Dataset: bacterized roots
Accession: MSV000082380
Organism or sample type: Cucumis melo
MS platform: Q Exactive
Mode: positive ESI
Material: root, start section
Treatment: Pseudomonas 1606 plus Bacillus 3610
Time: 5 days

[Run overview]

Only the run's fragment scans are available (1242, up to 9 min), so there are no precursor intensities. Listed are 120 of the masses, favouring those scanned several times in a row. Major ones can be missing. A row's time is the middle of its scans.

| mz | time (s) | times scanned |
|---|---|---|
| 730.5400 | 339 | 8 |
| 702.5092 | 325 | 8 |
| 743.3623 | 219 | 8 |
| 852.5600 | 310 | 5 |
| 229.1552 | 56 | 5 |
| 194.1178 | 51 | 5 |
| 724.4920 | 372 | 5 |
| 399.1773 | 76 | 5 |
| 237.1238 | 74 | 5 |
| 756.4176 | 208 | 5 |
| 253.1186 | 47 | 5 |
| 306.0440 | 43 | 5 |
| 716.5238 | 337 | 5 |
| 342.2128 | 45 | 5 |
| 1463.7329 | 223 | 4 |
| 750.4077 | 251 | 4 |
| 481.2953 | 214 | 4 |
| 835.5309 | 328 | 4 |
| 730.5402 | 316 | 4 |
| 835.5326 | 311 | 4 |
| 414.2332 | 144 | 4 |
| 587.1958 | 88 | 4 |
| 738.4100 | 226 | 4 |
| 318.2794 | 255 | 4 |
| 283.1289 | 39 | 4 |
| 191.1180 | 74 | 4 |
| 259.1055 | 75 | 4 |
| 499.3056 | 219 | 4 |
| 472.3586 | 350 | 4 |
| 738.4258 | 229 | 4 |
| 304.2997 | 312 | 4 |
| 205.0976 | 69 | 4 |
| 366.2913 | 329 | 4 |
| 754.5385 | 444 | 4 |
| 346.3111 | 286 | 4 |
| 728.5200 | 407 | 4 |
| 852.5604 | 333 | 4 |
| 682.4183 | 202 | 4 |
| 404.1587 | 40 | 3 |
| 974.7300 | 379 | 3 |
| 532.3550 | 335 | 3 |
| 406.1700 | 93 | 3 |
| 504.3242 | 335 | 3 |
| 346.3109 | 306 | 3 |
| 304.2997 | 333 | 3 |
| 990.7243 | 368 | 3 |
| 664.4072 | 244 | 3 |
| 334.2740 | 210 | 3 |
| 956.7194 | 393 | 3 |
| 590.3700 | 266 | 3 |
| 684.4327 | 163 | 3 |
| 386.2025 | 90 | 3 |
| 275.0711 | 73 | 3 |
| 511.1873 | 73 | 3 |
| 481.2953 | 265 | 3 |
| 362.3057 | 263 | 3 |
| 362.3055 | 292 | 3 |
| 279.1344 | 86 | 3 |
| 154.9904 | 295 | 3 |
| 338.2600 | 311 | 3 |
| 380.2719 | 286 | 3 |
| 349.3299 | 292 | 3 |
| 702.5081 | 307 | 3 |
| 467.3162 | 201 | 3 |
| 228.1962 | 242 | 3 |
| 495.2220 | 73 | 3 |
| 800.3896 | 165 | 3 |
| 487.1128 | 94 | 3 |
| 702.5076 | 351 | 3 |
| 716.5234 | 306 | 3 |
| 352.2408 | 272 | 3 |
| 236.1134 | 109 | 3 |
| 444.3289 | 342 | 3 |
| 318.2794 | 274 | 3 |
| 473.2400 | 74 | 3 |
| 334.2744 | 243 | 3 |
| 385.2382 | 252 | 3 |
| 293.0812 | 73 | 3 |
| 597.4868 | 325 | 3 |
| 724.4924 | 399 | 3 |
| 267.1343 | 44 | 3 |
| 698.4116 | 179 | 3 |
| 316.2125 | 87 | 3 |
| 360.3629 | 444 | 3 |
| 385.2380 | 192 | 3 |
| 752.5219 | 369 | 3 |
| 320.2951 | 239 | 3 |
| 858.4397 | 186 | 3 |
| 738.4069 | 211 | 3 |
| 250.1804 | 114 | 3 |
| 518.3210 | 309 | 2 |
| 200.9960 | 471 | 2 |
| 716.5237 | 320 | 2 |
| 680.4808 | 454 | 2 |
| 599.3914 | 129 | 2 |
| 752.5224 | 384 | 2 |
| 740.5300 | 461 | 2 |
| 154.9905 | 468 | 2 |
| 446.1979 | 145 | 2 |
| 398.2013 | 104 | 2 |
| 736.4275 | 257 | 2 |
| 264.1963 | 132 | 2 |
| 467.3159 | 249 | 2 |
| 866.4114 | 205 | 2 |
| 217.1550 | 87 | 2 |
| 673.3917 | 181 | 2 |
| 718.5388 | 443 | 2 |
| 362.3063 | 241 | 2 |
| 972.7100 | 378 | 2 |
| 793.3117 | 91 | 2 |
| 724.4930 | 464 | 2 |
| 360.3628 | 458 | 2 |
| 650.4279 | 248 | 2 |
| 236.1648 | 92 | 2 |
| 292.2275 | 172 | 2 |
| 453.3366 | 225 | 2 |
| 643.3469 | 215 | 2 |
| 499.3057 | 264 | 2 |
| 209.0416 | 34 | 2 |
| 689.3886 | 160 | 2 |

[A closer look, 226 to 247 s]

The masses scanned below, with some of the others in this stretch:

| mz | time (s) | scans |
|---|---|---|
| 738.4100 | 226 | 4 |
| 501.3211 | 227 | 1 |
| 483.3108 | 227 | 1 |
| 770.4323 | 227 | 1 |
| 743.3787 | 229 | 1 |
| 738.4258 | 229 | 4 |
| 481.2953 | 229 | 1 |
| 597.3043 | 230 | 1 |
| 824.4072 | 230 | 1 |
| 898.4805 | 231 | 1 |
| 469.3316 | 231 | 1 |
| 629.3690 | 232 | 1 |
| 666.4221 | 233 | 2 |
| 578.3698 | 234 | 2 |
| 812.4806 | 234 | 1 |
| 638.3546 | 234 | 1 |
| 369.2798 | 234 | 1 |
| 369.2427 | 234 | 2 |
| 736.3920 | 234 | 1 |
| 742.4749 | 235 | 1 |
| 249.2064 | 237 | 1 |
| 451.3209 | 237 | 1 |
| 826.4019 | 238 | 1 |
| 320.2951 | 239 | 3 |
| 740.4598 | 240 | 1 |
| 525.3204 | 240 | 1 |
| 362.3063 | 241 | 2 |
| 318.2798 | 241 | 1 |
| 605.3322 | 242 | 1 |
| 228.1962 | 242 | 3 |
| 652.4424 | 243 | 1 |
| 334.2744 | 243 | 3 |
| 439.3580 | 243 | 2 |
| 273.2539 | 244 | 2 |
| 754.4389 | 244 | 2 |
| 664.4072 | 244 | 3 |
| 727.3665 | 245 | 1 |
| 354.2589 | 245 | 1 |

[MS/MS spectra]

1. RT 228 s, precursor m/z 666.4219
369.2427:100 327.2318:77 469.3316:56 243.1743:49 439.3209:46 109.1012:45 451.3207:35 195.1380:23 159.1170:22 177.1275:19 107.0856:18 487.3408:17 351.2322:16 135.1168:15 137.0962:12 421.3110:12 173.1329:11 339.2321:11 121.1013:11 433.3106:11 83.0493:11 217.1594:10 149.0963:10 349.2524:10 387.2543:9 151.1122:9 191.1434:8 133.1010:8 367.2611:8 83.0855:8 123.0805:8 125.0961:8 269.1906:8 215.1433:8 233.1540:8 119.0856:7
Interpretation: Likely formula C36H56O10 ([M+NH4]+, ion C36H60NO10+). (p = 0.92).
Peaks: 487.3408 C30H47O5+ (C6H13NO5 lost) | 469.3316 C30H45O4+ (C6H15NO6 lost) | 439.3209 C29H43O3+ | 387.2543 C24H35O4+ | 369.2427 C24H33O3+ | 351.2322 C24H31O2+ | 349.2524 C25H33O+ | 339.2321 C23H31O2+ | 327.2318 C22H31O2+ | 269.1906 C19H25O+ | 243.1743 C17H23O+ | 233.1540 C15H21O2+ | 217.1594 C15H21O+ | 215.1433 C15H19O+ | 195.1380 C12H19O2+ | 191.1434 C13H19O+ | 177.1275 C12H17O+ | 173.1329 C13H17+ | 159.1170 C12H15+ | 151.1122 C10H15O+ | 149.0963 C10H13O+ | 137.0962 C9H13O+ | 135.1168 C10H15+ | 133.1010 C10H13+ | 125.0961 C8H13O+ | 123.0805 C8H11O+ | 119.0856 C9H11+ | 109.1012 C8H13+ | 107.0856 C8H11+ | 83.0855 C6H11+ | 83.0493 C5H7O+

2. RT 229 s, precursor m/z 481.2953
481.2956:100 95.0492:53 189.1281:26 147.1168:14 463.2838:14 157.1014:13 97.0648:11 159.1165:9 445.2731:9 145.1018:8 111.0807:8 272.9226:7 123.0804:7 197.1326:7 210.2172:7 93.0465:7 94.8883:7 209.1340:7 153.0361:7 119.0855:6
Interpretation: Composition C30H41O5+; not identified further. (p = 1.00).
Peaks: 481.2956 C30H41O5+ (precursor) | 463.2838 C30H39O4+ (H2O lost) | 445.2731 C30H37O3+ (2 H2O lost) | 197.1326 C15H17+ | 189.1281 C13H17O+ | 159.1165 C12H15+ | 157.1014 C12H13+ | 147.1168 C11H15+ | 145.1018 C11H13+ | 123.0804 C8H11O+ | 119.0855 C9H11+ | 111.0807 C7H11O+ | 97.0648 C6H9O+ | 95.0492 C6H7O+

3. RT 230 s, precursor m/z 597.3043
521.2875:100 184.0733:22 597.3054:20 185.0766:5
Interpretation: Ion formula probably C32H46NaO9+. Another ion of the same compound would help confirm this. (p = 0.81).
Peaks: 597.3054 C32H46NaO9+ (precursor) | 521.2875 C30H42NaO6+ (C2H4O3 lost)

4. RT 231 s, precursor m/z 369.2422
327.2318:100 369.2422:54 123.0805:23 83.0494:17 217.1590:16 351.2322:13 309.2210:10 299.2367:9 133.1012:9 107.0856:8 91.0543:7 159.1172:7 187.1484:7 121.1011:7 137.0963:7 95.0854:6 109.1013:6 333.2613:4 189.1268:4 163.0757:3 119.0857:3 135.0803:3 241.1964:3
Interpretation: Composition C24H33O3+; not identified further. (p = 1.00).
Peaks: 369.2422 C24H33O3+ (precursor) | 351.2322 C24H31O2+ (H2O lost) | 327.2318 C22H31O2+ (C2H2O lost) | 309.2210 C22H29O+ (C2H4O2 lost) | 299.2367 C21H31O+ (C3H2O2 lost) | 217.1590 C15H21O+ (C9H12O2 lost) | 187.1484 C14H19+ (C10H14O3 lost) | 159.1172 C12H15+ | 137.0963 C9H13O+ | 133.1012 C10H13+ | 123.0805 C8H11O+ | 109.1013 C8H13+ | 107.0856 C8H11+ | 95.0854 C7H11+ | 91.0543 C7H7+ | 83.0494 C5H7O+

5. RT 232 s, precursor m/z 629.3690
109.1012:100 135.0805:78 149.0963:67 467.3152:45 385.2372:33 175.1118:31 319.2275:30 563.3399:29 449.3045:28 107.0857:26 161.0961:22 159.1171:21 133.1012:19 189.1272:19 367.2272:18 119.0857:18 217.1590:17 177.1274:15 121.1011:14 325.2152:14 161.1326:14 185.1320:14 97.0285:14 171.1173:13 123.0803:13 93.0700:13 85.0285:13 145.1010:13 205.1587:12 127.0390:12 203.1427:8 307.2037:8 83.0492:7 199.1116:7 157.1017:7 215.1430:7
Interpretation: Ion formula probably C36H53O9+. (p = 0.78).
Peaks: 467.3152 C30H43O4+ (C6H10O5 lost) | 449.3045 C30H41O3+ (C6H12O6 lost) | 385.2372 C24H33O4+ | 367.2272 C24H31O3+ | 325.2152 C22H29O2+ | 319.2275 C20H31O3+ | 217.1590 C15H21O+ | 215.1430 C15H19O+ | 205.1587 C14H21O+ | 203.1427 C14H19O+ | 199.1116 C14H15O+ | 189.1272 C13H17O+ | 185.1320 C14H17+ | 177.1274 C12H17O+ | 175.1118 C12H15O+ | 171.1173 C13H15+ | 161.1326 C12H17+ | 161.0961 C11H13O+ | 159.1171 C12H15+ | 157.1017 C12H13+ | 149.0963 C10H13O+ | 145.1010 C11H13+ | 135.0805 C9H11O+ | 133.1012 C10H13+ | 127.0390 C6H7O3+ | 123.0803 C8H11O+ | 119.0857 C9H11+ | 109.1012 C8H13+ | 107.0857 C8H11+ | 97.0285 C5H5O2+ | 93.0700 C7H9+ | 85.0285 C4H5O2+ | 83.0492 C5H7O+

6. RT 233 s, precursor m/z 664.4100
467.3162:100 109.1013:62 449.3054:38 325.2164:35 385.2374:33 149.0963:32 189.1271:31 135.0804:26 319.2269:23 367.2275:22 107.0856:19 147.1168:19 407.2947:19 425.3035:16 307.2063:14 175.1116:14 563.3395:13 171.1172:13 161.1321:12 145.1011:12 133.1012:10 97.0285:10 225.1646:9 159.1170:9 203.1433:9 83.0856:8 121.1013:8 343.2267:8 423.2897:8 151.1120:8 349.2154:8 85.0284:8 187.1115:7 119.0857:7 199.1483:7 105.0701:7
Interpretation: Likely formula C36H54O10 ([M+NH4]+, ion C36H58NO10+). (p = 0.92). Class: Steroids and steroid derivatives.
Peaks: 563.3395 C35H47O6+ | 467.3162 C30H43O4+ (C6H15NO6 lost) | 423.2897 C28H39O3+ | 407.2947 C28H39O2+ | 385.2374 C24H33O4+ | 367.2275 C24H31O3+ | 349.2154 C24H29O2+ | 343.2267 C22H31O3+ | 325.2164 C22H29O2+ | 319.2269 C20H31O3+ | 307.2063 C22H27O+ | 225.1646 C17H21+ | 203.1433 C14H19O+ | 199.1483 C15H19+ | 189.1271 C13H17O+ | 187.1115 C13H15O+ | 175.1116 C12H15O+ | 171.1172 C13H15+ | 161.1321 C12H17+ | 159.1170 C12H15+ | 151.1120 C10H15O+ | 149.0963 C10H13O+ | 147.1168 C11H15+ | 145.1011 C11H13+ | 135.0804 C9H11O+ | 133.1012 C10H13+ | 119.0857 C9H11+ | 109.1013 C8H13+ | 107.0856 C8H11+ | 105.0701 C8H9+ | 97.0285 C5H5O2+ | 85.0284 C4H5O2+ | 83.0856 C6H11+
Ranked candidates for C36H54O10 [M+NH4]+: CC(C)=CC1CC(C)(O)C2C(CC3(C)C4CC=C5C(CC(OC6OC(CO)C(O)C(O)C6O)C(=O)C5(C)C)C4(C)C(=O)CC23C)O1 (in silico) (0.12) | something else (0.88)

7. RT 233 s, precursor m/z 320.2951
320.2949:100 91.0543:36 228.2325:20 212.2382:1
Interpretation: Composition C21H38NO+; not identified further. (p = 1.00). Class: Benzene and substituted derivatives.
Peaks: 320.2949 C21H38NO+ (precursor) | 228.2325 C14H30NO+ (C7H8 lost) | 91.0543 C7H7+
Ranked candidates for C21H38NO [M]+: benzyl-(2-hydroxydodecyl)-dimethylazanium, CCCCCCCCCCC(O)C[N+](C)(C)Cc1ccccc1 (0.18) | benzyl-(12-hydroxydodecyl)-dimethylazanium, C[N+](C)(CCCCCCCCCCCCO)Cc1ccccc1 (0.12) | benzyl-(11-hydroxydodecyl)-dimethylazanium, CC(O)CCCCCCCCCC[N+](C)(C)Cc1ccccc1 (0.05) | something else (0.65)

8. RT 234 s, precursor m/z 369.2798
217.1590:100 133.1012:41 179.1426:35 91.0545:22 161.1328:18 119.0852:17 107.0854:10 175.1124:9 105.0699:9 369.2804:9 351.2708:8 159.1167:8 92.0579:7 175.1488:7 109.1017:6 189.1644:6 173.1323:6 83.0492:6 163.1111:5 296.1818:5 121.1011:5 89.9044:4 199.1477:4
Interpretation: Ion formula probably C25H37O2+. Another ion of the same compound would help confirm this. (p = 0.74).
Peaks: 369.2804 C25H37O2+ (precursor) | 217.1590 C15H21O+ (C10H16O lost) | 199.1477 C15H19+ (C10H18O2 lost) | 189.1644 C14H21+ (C11H16O2 lost) | 179.1426 C12H19O+ (C13H18O lost) | 175.1488 C13H19+ (C12H18O2 lost) | 175.1124 C12H15O+ (C13H22O lost) | 173.1323 C13H17+ (C12H20O2 lost) | 163.1111 C11H15O+ | 161.1328 C12H17+ | 159.1167 C12H15+ | 133.1012 C10H13+ | 119.0852 C9H11+ | 109.1017 C8H13+ | 107.0854 C8H11+ | 105.0699 C8H9+ | 91.0545 C7H7+ | 83.0492 C5H7O+

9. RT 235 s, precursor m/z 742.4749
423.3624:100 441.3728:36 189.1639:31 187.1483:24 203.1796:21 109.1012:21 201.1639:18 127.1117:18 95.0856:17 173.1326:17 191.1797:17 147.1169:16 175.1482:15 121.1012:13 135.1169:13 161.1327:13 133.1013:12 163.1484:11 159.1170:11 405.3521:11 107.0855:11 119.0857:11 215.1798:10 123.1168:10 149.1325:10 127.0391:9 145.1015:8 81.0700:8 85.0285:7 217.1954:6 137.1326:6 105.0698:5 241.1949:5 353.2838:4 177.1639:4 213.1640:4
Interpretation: Likely formula C39H64O12 ([M+NH4]+, ion C39H68NO12+). (p = 0.95).
Peaks: 441.3728 C30H49O2+ | 423.3624 C30H47O+ | 405.3521 C30H45+ | 353.2838 C25H37O+ | 241.1949 C18H25+ | 217.1954 C16H25+ | 215.1798 C16H23+ | 213.1640 C16H21+ | 203.1796 C15H23+ | 201.1639 C15H21+ | 191.1797 C14H23+ | 189.1639 C14H21+ | 187.1483 C14H19+ | 177.1639 C13H21+ | 175.1482 C13H19+ | 173.1326 C13H17+ | 163.1484 C12H19+ | 161.1327 C12H17+ | 159.1170 C12H15+ | 149.1325 C11H17+ | 147.1169 C11H15+ | 145.1015 C11H13+ | 137.1326 C10H17+ | 135.1169 C10H15+ | 133.1013 C10H13+ | 127.1117 C8H15O+ | 127.0391 C6H7O3+ | 123.1168 C9H15+ | 119.0857 C9H11+ | 109.1012 C8H13+ | 107.0855 C8H11+ | 105.0698 C8H9+ | 95.0856 C7H11+ | 85.0285 C4H5O2+ | 81.0700 C6H9+

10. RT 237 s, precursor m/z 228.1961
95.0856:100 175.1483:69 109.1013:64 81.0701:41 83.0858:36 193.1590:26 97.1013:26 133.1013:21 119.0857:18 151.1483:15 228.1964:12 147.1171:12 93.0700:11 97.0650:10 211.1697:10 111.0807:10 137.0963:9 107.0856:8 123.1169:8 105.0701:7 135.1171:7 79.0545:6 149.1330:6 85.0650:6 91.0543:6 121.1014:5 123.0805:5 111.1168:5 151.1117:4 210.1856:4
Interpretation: Composition C13H26NO2+; not identified further. (p = 1.00).
Peaks: 228.1964 C13H26NO2+ (precursor) | 211.1697 C13H23O2+ (NH3 lost) | 193.1590 C13H21O+ (H2O + NH3 lost) | 175.1483 C13H19+ (2 H2O + NH3 lost) | 151.1483 C11H19+ (C2H7NO2 lost) | 151.1117 C10H15O+ | 149.1330 C11H17+ | 147.1171 C11H15+ | 135.1171 C10H15+ | 133.1013 C10H13+ | 123.1169 C9H15+ (C4H11NO2 lost) | 123.0805 C8H11O+ | 119.0857 C9H11+ | 111.1168 C8H15+ (C5H11NO2 lost) | 111.0807 C7H11O+ (C6H15NO lost) | 109.1013 C8H13+ (C5H13NO2 lost) | 107.0856 C8H11+ | 105.0701 C8H9+ | 97.1013 C7H13+ (C6H13NO2 lost) | 97.0650 C6H9O+ (C7H17NO lost) | 95.0856 C7H11+ (C6H15NO2 lost) | 93.0700 C7H9+ | 91.0543 C7H7+ | 85.0650 C5H9O+ (C8H17NO lost) | 83.0858 C6H11+ (C7H15NO2 lost) | 81.0701 C6H9+ (C7H17NO2 lost) | 79.0545 C6H7+

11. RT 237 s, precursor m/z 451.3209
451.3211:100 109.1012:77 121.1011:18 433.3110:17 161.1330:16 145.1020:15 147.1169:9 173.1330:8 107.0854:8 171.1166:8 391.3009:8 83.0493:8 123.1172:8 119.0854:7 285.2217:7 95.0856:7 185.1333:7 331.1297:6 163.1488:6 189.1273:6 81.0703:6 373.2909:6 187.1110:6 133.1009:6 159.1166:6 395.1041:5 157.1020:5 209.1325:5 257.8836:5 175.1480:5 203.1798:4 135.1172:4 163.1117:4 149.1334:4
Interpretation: Composition C30H43O3+; not identified further. (p = 0.99).
Peaks: 451.3211 C30H43O3+ (precursor) | 433.3110 C30H41O2+ (H2O lost) | 391.3009 C28H39O+ (C2H4O2 lost) | 285.2217 C20H29O+ (C10H14O2 lost) | 209.1325 C16H17+ | 203.1798 C15H23+ | 189.1273 C13H17O+ | 187.1110 C13H15O+ | 185.1333 C14H17+ | 175.1480 C13H19+ | 173.1330 C13H17+ | 171.1166 C13H15+ | 163.1488 C12H19+ | 163.1117 C11H15O+ | 161.1330 C12H17+ | 159.1166 C12H15+ | 157.1020 C12H13+ | 149.1334 C11H17+ | 147.1169 C11H15+ | 145.1020 C11H13+ | 135.1172 C10H15+ | 133.1009 C10H13+ | 123.1172 C9H15+ | 119.0854 C9H11+ | 109.1012 C8H13+ | 107.0854 C8H11+ | 95.0856 C7H11+ | 83.0493 C5H7O+ | 81.0703 C6H9+

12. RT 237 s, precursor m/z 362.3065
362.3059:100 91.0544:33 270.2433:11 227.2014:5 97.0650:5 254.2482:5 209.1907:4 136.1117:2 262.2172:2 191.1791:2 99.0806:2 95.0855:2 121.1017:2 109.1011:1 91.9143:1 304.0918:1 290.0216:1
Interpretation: Composition C23H40NO2+; not identified further. (p = 1.00).
Peaks: 362.3059 C23H40NO2+ (precursor) | 270.2433 C16H32NO2+ (C7H8 lost) | 262.2172 C17H28NO+ (C6H12O lost) | 254.2482 C16H32NO+ (C7H8O lost) | 227.2014 C14H27O2+ (C9H13N lost) | 209.1907 C14H25O+ (C9H15NO lost) | 191.1791 C14H23+ (C9H17NO2 lost) | 136.1117 C9H14N+ | 99.0806 C6H11O+ | 97.0650 C6H9O+ | 95.0855 C7H11+ | 91.0544 C7H7+

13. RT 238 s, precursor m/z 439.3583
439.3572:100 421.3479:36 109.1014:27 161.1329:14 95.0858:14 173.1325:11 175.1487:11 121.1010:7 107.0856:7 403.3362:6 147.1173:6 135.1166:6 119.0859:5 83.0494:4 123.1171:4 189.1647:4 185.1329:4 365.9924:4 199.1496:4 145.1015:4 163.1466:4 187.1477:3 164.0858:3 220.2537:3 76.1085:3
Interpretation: Composition C30H47O2+; not identified further. (p = 0.97).
Peaks: 439.3572 C30H47O2+ (precursor) | 421.3479 C30H45O+ (H2O lost) | 403.3362 C30H43+ (2 H2O lost) | 189.1647 C14H21+ | 187.1477 C14H19+ | 185.1329 C14H17+ | 175.1487 C13H19+ | 173.1325 C13H17+ | 161.1329 C12H17+ | 147.1173 C11H15+ | 145.1015 C11H13+ | 135.1166 C10H15+ | 123.1171 C9H15+ | 119.0859 C9H11+ | 109.1014 C8H13+ | 107.0856 C8H11+ | 95.0858 C7H11+ | 83.0494 C5H7O+

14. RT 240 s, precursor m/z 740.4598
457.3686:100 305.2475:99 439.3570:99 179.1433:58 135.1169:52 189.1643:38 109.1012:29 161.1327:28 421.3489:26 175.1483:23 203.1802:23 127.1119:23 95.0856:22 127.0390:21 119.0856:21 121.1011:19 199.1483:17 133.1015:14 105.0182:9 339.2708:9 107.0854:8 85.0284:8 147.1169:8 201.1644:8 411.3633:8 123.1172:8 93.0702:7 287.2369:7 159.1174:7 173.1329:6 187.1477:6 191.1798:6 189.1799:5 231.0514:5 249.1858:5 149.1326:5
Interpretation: Likely formula C39H62O12 ([M+NH4]+, ion C39H66NO12+). (p = 0.97).
Peaks: 457.3686 C30H49O3+ | 439.3570 C30H47O2+ | 411.3633 C29H47O+ | 305.2475 C20H33O2+ | 287.2369 C20H31O+ | 249.1858 C16H25O2+ | 203.1802 C15H23+ | 201.1644 C15H21+ | 199.1483 C15H19+ | 191.1798 C14H23+ | 189.1643 C14H21+ | 187.1477 C14H19+ | 179.1433 C12H19O+ | 175.1483 C13H19+ | 173.1329 C13H17+ | 161.1327 C12H17+ | 159.1174 C12H15+ | 149.1326 C11H17+ | 147.1169 C11H15+ | 135.1169 C10H15+ | 133.1015 C10H13+ | 127.1119 C8H15O+ | 127.0390 C6H7O3+ | 123.1172 C9H15+ | 119.0856 C9H11+ | 109.1012 C8H13+ | 107.0854 C8H11+ | 105.0182 C3H5O4+ | 95.0856 C7H11+ | 93.0702 C7H9+ | 85.0284 C4H5O2+

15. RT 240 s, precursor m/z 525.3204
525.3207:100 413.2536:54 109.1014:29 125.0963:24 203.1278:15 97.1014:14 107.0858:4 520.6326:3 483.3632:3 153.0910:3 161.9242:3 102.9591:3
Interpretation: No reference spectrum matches. Tentative formulas, best first: C25H50O9P+, score 0.49. Small ions: 125.0963 C8H13O+, 109.1014 C8H13+, 107.0858 C8H11+, 97.1014 C7H13+.

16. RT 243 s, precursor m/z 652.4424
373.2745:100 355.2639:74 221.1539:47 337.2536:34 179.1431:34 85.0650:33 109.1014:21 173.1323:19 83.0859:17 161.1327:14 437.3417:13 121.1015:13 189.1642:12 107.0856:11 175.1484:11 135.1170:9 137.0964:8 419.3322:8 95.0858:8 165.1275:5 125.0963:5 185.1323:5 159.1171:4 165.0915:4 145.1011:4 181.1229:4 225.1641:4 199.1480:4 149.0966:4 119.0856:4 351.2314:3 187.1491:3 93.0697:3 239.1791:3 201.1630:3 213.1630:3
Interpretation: Likely formula C36H58O9 ([M+NH4]+, ion C36H62NO9+). (p = 0.92).
Peaks: 373.2745 C24H37O3+ | 355.2639 C24H35O2+ | 337.2536 C24H33O+ | 221.1539 C14H21O2+ | 189.1642 C14H21+ | 185.1323 C14H17+ | 179.1431 C12H19O+ | 175.1484 C13H19+ | 173.1323 C13H17+ | 165.1275 C11H17O+ | 165.0915 C10H13O2+ | 161.1327 C12H17+ | 159.1171 C12H15+ | 137.0964 C9H13O+ | 135.1170 C10H15+ | 125.0963 C8H13O+ | 109.1014 C8H13+ | 107.0856 C8H11+ | 95.0858 C7H11+ | 85.0650 C5H9O+ | 83.0859 C6H11+
Ranked candidates for C36H58O9 [M+NH4]+: C=C(C)C=CCC(C)(O)C1CCC2(C)C1C(OC1OC(CO)C(O)C(O)C1O)CC1C(C)(CCC(=O)O)C(C(=C)C)CCC12C (0.11) | something else (0.89)

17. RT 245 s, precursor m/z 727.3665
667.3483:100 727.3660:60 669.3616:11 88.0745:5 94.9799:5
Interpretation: Ion formula probably C38H56NaO12+. (p = 0.88).
Ranked candidates for C38H56O12 [M+Na]+: CC(=O)OC1CC23CC24CCC(OC2OC(CO)C(O)C(O)C2O)C(C)(C)C4CC=C3C2(C)CC3(O)OC(C(=O)C4OC4(C)C)C(C)C3C12C (0.42) | CC(=O)OC1CC23CC24CCC(OC2OC(C(O)CO)C(O)C2O)C(C)(C)C4CC=C3C2(C)C1(C)CC1C(C)C(C(=O)C3OC3(C)C)OC12O (0.06) | something else (0.52)

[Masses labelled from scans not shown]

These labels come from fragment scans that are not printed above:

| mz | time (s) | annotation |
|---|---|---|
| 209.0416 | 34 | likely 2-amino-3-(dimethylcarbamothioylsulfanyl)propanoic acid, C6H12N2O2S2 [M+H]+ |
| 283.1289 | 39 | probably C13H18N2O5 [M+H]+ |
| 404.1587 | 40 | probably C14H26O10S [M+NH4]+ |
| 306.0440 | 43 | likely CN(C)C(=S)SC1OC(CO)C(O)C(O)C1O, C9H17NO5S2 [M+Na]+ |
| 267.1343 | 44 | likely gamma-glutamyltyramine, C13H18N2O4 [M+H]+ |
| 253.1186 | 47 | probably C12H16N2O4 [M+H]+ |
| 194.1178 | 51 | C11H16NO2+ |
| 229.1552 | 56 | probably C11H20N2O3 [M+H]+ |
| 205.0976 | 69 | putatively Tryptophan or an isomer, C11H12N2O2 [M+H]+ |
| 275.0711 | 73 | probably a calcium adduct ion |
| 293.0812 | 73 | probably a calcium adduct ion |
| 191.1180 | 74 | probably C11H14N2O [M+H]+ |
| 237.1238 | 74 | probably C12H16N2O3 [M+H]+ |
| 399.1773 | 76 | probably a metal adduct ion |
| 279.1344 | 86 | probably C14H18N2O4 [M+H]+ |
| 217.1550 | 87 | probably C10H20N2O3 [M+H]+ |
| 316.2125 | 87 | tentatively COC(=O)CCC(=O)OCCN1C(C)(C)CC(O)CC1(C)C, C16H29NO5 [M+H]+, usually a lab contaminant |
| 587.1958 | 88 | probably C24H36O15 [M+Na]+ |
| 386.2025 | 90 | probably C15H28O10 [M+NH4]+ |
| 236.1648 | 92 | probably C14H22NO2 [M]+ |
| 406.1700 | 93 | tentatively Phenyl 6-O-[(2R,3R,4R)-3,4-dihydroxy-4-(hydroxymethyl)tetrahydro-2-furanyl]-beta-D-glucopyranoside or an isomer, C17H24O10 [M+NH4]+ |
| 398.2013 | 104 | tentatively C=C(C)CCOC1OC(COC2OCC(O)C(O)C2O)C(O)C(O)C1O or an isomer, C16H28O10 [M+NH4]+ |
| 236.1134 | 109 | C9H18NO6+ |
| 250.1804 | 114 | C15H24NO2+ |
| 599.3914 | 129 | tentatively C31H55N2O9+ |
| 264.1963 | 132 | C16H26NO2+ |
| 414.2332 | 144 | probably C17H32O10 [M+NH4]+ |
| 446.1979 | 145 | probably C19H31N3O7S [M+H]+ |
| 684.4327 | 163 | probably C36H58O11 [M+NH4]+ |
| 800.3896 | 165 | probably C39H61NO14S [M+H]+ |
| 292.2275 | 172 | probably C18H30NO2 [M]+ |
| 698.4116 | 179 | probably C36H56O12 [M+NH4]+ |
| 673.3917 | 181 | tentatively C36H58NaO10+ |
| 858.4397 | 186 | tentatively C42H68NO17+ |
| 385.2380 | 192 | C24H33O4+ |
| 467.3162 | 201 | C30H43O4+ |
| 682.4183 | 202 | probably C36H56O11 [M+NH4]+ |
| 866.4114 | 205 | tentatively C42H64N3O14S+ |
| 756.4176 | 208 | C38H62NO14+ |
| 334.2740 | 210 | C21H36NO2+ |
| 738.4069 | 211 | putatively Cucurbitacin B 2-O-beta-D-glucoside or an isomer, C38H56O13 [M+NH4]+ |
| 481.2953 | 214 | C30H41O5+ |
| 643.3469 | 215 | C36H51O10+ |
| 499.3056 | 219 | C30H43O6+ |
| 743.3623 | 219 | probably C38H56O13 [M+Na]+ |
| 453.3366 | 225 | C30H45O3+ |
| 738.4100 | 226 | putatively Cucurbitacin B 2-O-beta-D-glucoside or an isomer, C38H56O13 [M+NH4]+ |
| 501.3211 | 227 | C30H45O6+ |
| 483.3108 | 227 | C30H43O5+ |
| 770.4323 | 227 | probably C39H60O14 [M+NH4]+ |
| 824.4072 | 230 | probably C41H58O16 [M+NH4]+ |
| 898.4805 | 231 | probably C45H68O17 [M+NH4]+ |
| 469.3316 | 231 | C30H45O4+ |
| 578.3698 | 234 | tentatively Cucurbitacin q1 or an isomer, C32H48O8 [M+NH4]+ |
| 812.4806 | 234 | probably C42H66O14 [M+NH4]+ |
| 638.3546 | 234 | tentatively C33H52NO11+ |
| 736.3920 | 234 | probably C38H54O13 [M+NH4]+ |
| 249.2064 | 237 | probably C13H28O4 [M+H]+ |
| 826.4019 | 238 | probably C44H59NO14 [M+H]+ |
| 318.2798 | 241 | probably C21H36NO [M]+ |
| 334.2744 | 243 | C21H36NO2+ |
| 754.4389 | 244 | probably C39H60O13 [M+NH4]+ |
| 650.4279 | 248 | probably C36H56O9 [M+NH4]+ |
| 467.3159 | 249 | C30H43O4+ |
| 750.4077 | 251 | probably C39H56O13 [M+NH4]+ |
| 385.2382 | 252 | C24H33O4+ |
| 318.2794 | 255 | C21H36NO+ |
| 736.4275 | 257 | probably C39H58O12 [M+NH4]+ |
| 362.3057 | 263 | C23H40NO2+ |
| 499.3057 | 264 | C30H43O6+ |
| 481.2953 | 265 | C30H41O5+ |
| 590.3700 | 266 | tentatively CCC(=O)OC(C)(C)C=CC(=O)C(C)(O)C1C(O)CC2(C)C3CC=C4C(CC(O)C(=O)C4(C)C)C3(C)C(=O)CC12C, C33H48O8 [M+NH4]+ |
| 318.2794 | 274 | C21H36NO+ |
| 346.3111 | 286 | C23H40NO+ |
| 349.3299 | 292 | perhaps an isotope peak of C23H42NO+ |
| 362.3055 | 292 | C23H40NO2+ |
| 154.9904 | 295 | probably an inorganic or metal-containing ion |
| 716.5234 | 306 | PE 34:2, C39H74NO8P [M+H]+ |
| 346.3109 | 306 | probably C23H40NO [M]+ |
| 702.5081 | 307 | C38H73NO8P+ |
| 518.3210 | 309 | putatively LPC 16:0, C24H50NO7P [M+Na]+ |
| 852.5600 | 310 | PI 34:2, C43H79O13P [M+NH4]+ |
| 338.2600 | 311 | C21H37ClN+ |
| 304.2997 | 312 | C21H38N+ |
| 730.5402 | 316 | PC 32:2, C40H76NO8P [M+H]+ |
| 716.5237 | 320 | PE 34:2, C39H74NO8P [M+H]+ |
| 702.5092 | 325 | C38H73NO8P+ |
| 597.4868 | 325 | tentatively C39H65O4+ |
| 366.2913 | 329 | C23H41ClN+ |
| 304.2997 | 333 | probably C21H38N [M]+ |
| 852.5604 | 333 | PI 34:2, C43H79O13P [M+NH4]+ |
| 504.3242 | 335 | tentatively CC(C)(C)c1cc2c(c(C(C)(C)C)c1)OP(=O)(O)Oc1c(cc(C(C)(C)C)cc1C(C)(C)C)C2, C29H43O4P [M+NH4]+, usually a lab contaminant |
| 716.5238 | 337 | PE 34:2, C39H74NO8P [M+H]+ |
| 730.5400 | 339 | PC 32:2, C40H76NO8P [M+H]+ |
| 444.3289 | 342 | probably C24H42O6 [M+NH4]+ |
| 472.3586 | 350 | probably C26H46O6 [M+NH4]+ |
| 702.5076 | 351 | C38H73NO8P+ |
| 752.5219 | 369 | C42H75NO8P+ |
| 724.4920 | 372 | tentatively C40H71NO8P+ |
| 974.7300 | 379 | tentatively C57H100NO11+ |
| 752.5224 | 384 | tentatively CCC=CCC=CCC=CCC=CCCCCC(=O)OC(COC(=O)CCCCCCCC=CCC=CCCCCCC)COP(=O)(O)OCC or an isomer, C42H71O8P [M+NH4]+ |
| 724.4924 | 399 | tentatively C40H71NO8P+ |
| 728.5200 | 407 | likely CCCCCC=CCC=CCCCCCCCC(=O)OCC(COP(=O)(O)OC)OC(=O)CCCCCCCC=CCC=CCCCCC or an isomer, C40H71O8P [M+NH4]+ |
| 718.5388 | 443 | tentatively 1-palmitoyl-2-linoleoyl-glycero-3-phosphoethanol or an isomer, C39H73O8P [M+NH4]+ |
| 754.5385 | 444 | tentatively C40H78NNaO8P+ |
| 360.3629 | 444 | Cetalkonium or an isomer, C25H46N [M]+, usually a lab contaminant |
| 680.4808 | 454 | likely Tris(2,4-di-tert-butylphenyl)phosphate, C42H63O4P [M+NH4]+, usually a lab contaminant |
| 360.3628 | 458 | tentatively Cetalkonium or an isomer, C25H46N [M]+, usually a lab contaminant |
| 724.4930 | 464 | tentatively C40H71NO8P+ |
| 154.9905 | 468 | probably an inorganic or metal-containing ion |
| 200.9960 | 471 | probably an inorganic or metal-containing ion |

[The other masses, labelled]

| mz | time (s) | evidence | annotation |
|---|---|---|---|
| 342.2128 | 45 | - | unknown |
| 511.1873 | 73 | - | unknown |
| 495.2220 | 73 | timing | probably [2M+Na]+ of the molecule that gives 237.1238 (C12H16N2O3) |
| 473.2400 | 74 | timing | probably [2M+H]+ of the molecule that gives 237.1238 (C12H16N2O3) |
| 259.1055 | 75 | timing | probably [M+Na]+ of the molecule that gives 237.1238 (C12H16N2O3) |
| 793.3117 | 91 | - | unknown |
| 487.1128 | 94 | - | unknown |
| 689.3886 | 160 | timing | probably [M+Na]+ of the molecule that gives 684.4327 (C36H58O11) |
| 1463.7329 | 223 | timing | probably [2M+Na]+ of the molecule that gives 743.3623 (C38H56O13) |
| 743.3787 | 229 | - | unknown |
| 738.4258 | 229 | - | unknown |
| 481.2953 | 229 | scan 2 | C30H41O5+ |
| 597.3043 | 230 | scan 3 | tentatively C32H46NaO9+ |
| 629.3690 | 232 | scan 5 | tentatively C36H53O9+ |
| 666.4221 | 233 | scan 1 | probably C36H56O10 [M+NH4]+ |
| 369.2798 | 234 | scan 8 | tentatively C25H37O2+ |
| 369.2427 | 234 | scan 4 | C24H33O3+ |
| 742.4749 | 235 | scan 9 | probably C39H64O12 [M+NH4]+ |
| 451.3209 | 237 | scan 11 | C30H43O3+ |
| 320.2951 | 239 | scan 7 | C21H38NO+ |
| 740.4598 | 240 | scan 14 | probably C39H62O12 [M+NH4]+ |
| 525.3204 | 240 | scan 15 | unknown |
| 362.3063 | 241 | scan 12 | C23H40NO2+ |
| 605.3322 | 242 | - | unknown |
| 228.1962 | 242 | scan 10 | C13H26NO2+ |
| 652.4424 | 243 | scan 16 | probably C36H58O9 [M+NH4]+ |
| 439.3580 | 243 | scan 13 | C30H47O2+ |
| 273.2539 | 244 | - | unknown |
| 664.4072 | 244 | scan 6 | probably C36H54O10 [M+NH4]+ |
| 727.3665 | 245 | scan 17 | tentatively C38H56NaO12+ |
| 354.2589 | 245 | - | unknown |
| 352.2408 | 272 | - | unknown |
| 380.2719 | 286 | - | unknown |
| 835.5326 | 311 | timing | probably [M+H]+ of the molecule that gives 852.5600 (PI 34:2) |
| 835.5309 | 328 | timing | probably [M+H]+ of the molecule that gives 852.5604 (PI 34:2) |
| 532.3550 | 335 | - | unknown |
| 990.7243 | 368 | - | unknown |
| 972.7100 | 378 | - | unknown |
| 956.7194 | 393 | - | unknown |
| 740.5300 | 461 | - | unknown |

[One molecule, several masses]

- At 74 s, 4 masses probably come from one molecule, C12H16N2O3: 237.1238 [M+H]+, 259.1055 [M+Na]+, 473.2400 [2M+H]+ and 495.2220 [2M+Na]+.
- At 163 s, 2 masses probably come from one molecule, C36H58O11: 684.4327 [M+NH4]+ and 689.3886 [M+Na]+.
- At 219 s, 2 masses probably come from one molecule, C38H56O13: 743.3623 [M+Na]+ and 1463.7329 [2M+Na]+.
- At 310 s, 2 masses probably come from one molecule, PI 34:2 (C43H79O13P): 852.5600 [M+NH4]+ and 835.5326 [M+H]+.
- At 333 s, 2 masses probably come from one molecule, PI 34:2 (C43H79O13P): 852.5604 [M+NH4]+ and 835.5309 [M+H]+.